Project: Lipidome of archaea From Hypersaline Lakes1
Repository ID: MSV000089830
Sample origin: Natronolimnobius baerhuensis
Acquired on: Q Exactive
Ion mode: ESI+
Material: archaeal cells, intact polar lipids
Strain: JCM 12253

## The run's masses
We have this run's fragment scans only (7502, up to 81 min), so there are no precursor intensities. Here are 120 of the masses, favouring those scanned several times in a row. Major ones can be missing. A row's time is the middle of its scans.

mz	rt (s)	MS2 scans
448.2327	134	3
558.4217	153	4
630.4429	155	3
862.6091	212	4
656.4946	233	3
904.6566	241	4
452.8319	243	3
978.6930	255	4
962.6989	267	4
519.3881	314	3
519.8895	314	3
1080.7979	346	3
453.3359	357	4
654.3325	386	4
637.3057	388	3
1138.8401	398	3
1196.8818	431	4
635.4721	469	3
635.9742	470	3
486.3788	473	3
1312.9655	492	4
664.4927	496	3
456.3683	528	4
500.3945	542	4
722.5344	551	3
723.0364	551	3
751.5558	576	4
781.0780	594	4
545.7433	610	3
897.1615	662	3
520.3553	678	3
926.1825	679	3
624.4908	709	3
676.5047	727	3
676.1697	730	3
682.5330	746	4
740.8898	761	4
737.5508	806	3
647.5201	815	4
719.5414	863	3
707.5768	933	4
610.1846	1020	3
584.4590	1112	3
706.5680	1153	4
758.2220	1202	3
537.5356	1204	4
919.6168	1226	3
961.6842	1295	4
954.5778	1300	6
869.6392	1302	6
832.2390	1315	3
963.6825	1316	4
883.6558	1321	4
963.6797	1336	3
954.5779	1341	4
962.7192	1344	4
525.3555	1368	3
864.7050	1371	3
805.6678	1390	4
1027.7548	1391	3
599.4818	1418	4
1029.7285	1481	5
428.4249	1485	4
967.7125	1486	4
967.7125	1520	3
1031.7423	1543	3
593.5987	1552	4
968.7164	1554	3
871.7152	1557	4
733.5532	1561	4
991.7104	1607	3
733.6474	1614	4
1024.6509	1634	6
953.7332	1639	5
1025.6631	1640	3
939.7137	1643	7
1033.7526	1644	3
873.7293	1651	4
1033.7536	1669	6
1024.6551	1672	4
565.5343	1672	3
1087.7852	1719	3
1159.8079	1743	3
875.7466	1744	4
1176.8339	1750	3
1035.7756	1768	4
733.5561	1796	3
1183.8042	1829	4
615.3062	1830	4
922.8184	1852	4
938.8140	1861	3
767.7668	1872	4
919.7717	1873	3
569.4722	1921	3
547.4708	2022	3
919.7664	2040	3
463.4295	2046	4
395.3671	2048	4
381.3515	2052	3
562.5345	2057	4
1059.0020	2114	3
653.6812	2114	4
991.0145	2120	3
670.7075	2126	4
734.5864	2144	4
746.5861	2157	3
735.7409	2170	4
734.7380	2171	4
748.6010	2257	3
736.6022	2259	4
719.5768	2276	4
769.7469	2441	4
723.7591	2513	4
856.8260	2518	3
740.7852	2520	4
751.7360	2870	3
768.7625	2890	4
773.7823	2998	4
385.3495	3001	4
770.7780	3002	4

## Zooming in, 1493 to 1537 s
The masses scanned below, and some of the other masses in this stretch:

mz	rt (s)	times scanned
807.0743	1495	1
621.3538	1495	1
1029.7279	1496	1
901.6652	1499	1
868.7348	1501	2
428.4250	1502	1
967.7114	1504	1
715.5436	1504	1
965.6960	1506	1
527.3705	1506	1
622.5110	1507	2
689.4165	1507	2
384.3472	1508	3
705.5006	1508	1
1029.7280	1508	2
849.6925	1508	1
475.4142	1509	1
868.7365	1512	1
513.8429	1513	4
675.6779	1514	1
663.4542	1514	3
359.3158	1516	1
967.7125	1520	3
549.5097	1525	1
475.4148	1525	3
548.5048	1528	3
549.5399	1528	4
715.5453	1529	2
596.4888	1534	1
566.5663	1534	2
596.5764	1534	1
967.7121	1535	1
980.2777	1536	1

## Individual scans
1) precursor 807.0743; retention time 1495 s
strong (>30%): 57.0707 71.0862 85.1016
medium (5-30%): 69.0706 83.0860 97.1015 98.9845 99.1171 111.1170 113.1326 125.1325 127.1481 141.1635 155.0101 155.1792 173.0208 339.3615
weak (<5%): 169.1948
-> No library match. No confident formula. Fragments with one fitting formula: 125.1325 C9H17+, 113.1326 C8H17+, 111.1170 C8H15+, 99.1171 C7H15+, 97.1015 C7H13+, 85.1016 C6H13+, 83.0860 C6H11+, 71.0862 C5H11+, 69.0706 C5H9+, 57.0707 C4H9+.

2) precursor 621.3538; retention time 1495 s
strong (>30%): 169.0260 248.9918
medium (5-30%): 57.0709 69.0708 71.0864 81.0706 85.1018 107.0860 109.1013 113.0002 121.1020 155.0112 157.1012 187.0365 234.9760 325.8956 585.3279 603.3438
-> Ion C27H59O11P2+, likely [M+H]+ of C27H58O11P2; structure open.
Annotated peaks: 603.3438 C27H57O10P2+ loss of H2O; 187.0365 C4H12O6P+; 169.0260 C4H10O5P+; 157.1012 C12H13+; 155.0112 C3H8O5P+; 121.1020 C9H13+; 113.0002 CH6O4P+; 109.1013 C8H13+; 107.0860 C8H11+; 85.1018 C6H13+; 81.0706 C6H9+; 71.0864 C5H11+; 69.0708 C5H9+; 57.0709 C4H9+

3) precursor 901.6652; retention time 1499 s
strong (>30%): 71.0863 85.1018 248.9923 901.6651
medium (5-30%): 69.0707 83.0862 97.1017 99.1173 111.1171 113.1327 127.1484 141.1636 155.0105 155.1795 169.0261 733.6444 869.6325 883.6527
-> Tentatively PGP-Me, COP(=O)(O)OCC(O)COP(=O)(O)OCC(COCCC(C)CCCC(C)CCCC(C)CCCC(C)C)OCCC(C)CCCC(C)CCCC(C)CCCC(C)C or a related isomer (C47H98O11P2, [M+H]+).
Annotated peaks: 901.6651 C47H99O11P2+ (precursor); 169.0261 C4H10O5P+; 155.1795 C11H23+; 155.0105 C3H8O5P+; 141.1636 C10H21+; 127.1484 C9H19+; 113.1327 C8H17+; 111.1171 C8H15+; 99.1173 C7H15+; 97.1017 C7H13+; 85.1018 C6H13+; 83.0862 C6H11+; 71.0863 C5H11+; 69.0707 C5H9+

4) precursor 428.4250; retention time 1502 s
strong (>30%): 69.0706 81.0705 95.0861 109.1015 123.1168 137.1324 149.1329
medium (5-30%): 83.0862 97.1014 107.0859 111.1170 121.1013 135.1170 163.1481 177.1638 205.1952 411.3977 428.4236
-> The ion is C30H54N+.
Annotated peaks: 428.4236 C30H54N+ (precursor); 205.1952 C15H25+; 177.1638 C13H21+; 163.1481 C12H19+; 149.1329 C11H17+; 137.1324 C10H17+; 135.1170 C10H15+; 123.1168 C9H15+; 121.1013 C9H13+; 111.1170 C8H15+; 109.1015 C8H13+; 107.0859 C8H11+; 97.1014 C7H13+; 95.0861 C7H11+; 83.0862 C6H11+; 81.0705 C6H9+; 69.0706 C5H9+

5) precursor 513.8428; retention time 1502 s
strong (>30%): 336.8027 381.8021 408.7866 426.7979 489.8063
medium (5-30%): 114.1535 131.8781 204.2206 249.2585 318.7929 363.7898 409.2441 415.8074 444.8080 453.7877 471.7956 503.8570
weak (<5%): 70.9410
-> Reads as inorganic or metal-containing ion.

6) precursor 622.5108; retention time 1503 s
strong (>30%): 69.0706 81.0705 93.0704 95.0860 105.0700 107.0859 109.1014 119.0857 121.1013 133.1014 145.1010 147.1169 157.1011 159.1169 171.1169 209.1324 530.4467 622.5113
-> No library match. No confident formula. Fragments with one fitting formula: 147.1169 C11H15+, 133.1014 C10H13+, 121.1013 C9H13+, 119.0857 C9H11+, 109.1014 C8H13+, 107.0859 C8H11+, 105.0700 C8H9+, 95.0860 C7H11+, 93.0704 C7H9+, 81.0705 C6H9+, 69.0706 C5H9+.

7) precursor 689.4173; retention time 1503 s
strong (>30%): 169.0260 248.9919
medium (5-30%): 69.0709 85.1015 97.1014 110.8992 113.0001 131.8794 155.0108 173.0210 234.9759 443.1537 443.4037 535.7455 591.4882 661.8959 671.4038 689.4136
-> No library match. No confident formula. Fragments with one fitting formula: 97.1014 C7H13+, 85.1015 C6H13+.

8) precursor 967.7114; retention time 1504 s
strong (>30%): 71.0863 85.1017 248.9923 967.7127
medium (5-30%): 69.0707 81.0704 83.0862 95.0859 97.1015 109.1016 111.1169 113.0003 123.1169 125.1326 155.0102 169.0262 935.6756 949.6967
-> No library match. No confident formula. Fragments with one fitting formula: 125.1326 C9H17+, 123.1169 C9H15+, 111.1169 C8H15+, 109.1016 C8H13+, 97.1015 C7H13+, 95.0859 C7H11+, 85.1017 C6H13+, 83.0862 C6H11+, 81.0704 C6H9+, 71.0863 C5H11+, 69.0707 C5H9+.

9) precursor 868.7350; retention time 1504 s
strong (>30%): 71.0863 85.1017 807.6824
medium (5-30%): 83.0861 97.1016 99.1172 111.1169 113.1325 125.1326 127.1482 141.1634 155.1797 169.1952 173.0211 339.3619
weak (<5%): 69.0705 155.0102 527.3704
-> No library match. No confident formula. Fragments with one fitting formula: 169.1952 C12H25+, 155.1797 C11H23+, 127.1482 C9H19+, 125.1326 C9H17+, 113.1325 C8H17+, 111.1169 C8H15+, 99.1172 C7H15+, 97.1016 C7H13+, 85.1017 C6H13+, 83.0861 C6H11+, 71.0863 C5H11+.

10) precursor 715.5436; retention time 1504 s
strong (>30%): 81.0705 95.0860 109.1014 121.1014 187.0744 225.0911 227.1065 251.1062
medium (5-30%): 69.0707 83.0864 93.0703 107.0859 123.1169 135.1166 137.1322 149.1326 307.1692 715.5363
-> Best ion formula, uncertain: C51H71O2+.
Annotated peaks: 225.0911 C15H13O2+; 149.1326 C11H17+; 137.1322 C10H17+; 135.1166 C10H15+; 123.1169 C9H15+; 121.1014 C9H13+; 109.1014 C8H13+; 107.0859 C8H11+; 95.0860 C7H11+; 93.0703 C7H9+; 83.0864 C6H11+; 81.0705 C6H9+; 69.0707 C5H9+

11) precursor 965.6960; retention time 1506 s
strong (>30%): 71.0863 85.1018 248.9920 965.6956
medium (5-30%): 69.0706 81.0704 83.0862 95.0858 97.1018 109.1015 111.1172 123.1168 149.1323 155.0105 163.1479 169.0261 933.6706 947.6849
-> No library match. No confident formula. Fragments with one fitting formula: 123.1168 C9H15+, 111.1172 C8H15+, 109.1015 C8H13+, 97.1018 C7H13+, 95.0858 C7H11+, 85.1018 C6H13+, 83.0862 C6H11+, 81.0704 C6H9+, 71.0863 C5H11+, 69.0706 C5H9+.

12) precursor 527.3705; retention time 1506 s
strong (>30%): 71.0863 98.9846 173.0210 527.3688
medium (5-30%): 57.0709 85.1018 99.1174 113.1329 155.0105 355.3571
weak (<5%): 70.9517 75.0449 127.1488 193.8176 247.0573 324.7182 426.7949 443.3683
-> Ion C26H56O8P+, likely [M+H]+ of C26H55O8P; structure open.
Annotated peaks: 527.3688 C26H56O8P+ (precursor); 173.0210 C3H10O6P+; 155.0105 C3H8O5P+; 113.1329 C8H17+; 99.1174 C7H15+; 98.9846 H4O4P+; 85.1018 C6H13+; 71.0863 C5H11+; 57.0709 C4H9+

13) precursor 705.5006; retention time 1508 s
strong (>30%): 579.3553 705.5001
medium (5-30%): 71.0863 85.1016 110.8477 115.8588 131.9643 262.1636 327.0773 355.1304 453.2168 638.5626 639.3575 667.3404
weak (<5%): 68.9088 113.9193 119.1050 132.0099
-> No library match. No confident formula. Fragments with one fitting formula: 85.1016 C6H13+, 71.0863 C5H11+.

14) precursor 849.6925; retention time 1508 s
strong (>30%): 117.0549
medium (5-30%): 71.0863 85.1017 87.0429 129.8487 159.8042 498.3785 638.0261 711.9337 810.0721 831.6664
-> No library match. No confident formula. Fragments with one fitting formula: 117.0549 C5H9O3+, 85.1017 C6H13+, 71.0863 C5H11+.

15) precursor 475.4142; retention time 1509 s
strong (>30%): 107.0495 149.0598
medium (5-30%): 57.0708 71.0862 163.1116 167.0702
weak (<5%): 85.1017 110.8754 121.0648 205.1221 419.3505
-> Likely octadecyl 3-(3-tert-butyl-4-hydroxyphenyl)propanoate, CCCCCCCCCCCCCCCCCCOC(=O)CCc1ccc(O)c(C(C)(C)C)c1 or a close isomer (C31H54O3, [M+H]+). Likely class: Fatty Acyls.
Annotated peaks: 167.0702 C9H11O3+; 163.1116 C11H15O+; 149.0598 C9H9O2+; 121.0648 C8H9O+; 107.0495 C7H7O+; 85.1017 C6H13+; 71.0862 C5H11+; 57.0708 C4H9+

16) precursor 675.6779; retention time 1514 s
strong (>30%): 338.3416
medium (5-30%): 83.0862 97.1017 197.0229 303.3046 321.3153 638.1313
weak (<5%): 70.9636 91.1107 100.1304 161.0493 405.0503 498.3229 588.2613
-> The ion is C44H87N2O2+.

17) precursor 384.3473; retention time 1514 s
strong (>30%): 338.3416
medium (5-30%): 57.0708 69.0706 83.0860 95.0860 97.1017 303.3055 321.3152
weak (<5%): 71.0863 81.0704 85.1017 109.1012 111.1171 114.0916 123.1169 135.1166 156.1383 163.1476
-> The ion is C23H46NO3+.

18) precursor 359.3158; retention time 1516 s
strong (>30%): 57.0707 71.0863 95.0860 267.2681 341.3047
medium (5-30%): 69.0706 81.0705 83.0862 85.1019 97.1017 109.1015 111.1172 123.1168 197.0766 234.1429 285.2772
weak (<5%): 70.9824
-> Likely the lipid MG 18:0 (C21H42O4, [M+H]+).
Annotated peaks: 123.1168 C9H15+; 111.1172 C8H15+; 109.1015 C8H13+; 97.1017 C7H13+; 95.0860 C7H11+; 85.1019 C6H13+; 83.0862 C6H11+; 81.0705 C6H9+; 71.0863 C5H11+; 69.0706 C5H9+; 57.0707 C4H9+

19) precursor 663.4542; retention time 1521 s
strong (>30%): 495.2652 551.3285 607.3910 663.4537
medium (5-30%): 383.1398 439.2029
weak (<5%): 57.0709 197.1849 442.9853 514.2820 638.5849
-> Best ion formula, uncertain: C42H64O4P+. This spectrum alone may not be enough to confirm it.

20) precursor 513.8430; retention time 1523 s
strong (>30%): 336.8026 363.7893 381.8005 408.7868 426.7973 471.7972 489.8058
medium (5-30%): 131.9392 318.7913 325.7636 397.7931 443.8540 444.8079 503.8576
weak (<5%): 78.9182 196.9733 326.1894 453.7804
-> Reads as inorganic or metal-containing ion.

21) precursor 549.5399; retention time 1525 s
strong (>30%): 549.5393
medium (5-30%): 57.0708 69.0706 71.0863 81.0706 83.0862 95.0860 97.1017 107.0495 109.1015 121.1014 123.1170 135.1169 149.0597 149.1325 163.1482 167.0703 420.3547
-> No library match. Tentative formulas, best first: C40H69+, score 0.60. Under C40H69+: assigned ions: 163.1482 C12H19+, 149.1325 C11H17+, 135.1169 C10H15+, 123.1170 C9H15+, 121.1014 C9H13+, 109.1015 C8H13+, 97.1017 C7H13+, 95.0860 C7H11+, 83.0862 C6H11+, 81.0706 C6H9+, 71.0863 C5H11+, 69.0706 C5H9+, 57.0708 C4H9+.

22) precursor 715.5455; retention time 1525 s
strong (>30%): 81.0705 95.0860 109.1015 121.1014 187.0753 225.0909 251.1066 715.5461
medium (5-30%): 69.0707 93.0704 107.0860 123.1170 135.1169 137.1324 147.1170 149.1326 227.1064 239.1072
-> Best ion formula, uncertain: C51H71O2+.
Annotated peaks: 715.5461 C51H71O2+ (precursor); 239.1072 C16H15O2+; 187.0753 C12H11O2+; 149.1326 C11H17+; 147.1170 C11H15+; 137.1324 C10H17+; 135.1169 C10H15+; 123.1170 C9H15+; 121.1014 C9H13+; 109.1015 C8H13+; 107.0860 C8H11+; 95.0860 C7H11+; 93.0704 C7H9+; 81.0705 C6H9+; 69.0707 C5H9+

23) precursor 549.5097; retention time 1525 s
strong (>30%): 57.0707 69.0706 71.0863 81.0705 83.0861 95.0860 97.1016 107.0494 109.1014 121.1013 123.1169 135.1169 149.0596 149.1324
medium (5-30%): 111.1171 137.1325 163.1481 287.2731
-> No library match. No confident formula. Fragments with one fitting formula: 137.1325 C10H17+, 135.1169 C10H15+, 123.1169 C9H15+, 121.1013 C9H13+, 111.1171 C8H15+, 109.1014 C8H13+, 107.0494 C7H7O+, 97.1016 C7H13+, 95.0860 C7H11+, 83.0861 C6H11+, 81.0705 C6H9+, 71.0863 C5H11+, 69.0706 C5H9+.

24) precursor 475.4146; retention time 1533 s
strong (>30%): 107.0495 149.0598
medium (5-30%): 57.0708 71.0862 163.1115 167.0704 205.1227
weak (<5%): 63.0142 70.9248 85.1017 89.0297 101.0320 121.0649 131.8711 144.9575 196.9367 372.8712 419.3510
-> Likely octadecyl 3-(3-tert-butyl-4-hydroxyphenyl)propanoate, CCCCCCCCCCCCCCCCCCOC(=O)CCc1ccc(O)c(C(C)(C)C)c1 or a close isomer (C31H54O3, [M+H]+). Likely class: Fatty Acyls.
Annotated peaks: 205.1227 C13H17O2+; 167.0704 C9H11O3+; 163.1115 C11H15O+; 149.0598 C9H9O2+; 107.0495 C7H7O+; 85.1017 C6H13+; 71.0862 C5H11+; 57.0708 C4H9+

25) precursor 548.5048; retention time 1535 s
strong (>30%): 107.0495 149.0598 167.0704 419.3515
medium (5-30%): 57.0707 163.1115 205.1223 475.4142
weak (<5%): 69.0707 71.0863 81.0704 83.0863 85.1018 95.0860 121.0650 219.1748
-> Likely Irganox 1076, CCCCCCCCCCCCCCCCCCOC(=O)CCc1cc(C(C)(C)C)c(O)c(C(C)(C)C)c1 or a close isomer (C35H62O3, [M+NH4]+).
Annotated peaks: 205.1223 C13H17O2+; 167.0704 C9H11O3+; 163.1115 C11H15O+; 149.0598 C9H9O2+; 107.0495 C7H7O+; 71.0863 C5H11+; 57.0707 C4H9+

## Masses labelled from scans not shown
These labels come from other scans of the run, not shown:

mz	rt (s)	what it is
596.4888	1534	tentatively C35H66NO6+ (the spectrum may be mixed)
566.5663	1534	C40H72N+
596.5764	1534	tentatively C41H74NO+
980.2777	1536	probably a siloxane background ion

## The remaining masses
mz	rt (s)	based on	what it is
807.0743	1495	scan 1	not assigned
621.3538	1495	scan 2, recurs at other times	probably C27H58O11P2 [M+H]+ (perhaps background, or a peak's tail)
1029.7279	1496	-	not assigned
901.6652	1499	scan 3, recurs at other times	tentatively PGP-Me or an isomer, C47H98O11P2 [M+H]+ (perhaps background, or a peak's tail)
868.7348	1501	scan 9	not assigned
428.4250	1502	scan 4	C30H54N+
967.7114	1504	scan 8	not assigned
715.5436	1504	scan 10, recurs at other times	tentatively C51H71O2+ (perhaps background, or a peak's tail)
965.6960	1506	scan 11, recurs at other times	not assigned (perhaps background, or a peak's tail)
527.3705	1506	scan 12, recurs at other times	probably C26H55O8P [M+H]+ (perhaps background, or a peak's tail)
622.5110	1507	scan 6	not assigned
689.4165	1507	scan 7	not assigned
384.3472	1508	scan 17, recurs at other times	probably C23H46NO3+ (perhaps background, or a peak's tail)
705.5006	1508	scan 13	not assigned
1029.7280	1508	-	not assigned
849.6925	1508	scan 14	not assigned
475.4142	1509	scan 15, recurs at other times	likely octadecyl 3-(3-tert-butyl-4-hydroxyphenyl)propanoate or an isomer, C31H54O3 [M+H]+, usually a lab contaminant (perhaps background, or a peak's tail)
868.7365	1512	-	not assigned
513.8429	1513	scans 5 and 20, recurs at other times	probably an inorganic or metal-containing ion (perhaps background, or a peak's tail)
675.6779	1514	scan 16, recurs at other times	probably C44H87N2O2+ (perhaps background, or a peak's tail)
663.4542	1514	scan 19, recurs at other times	tentatively C42H64O4P+ (perhaps background, or a peak's tail)
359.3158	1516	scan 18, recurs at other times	likely MG 18:0, C21H42O4 [M+H]+ (perhaps background, or a peak's tail)
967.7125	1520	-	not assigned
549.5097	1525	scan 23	not assigned
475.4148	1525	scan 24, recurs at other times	likely octadecyl 3-(3-tert-butyl-4-hydroxyphenyl)propanoate or an isomer, C31H54O3 [M+H]+, usually a lab contaminant (perhaps background, or a peak's tail)
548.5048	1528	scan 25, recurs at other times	likely Irganox 1076 or an isomer, C35H62O3 [M+NH4]+, usually a lab contaminant (perhaps background, or a peak's tail)
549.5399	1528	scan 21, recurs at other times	not assigned (perhaps background, or a peak's tail)
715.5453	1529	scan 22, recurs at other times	tentatively C51H71O2+ (perhaps background, or a peak's tail)
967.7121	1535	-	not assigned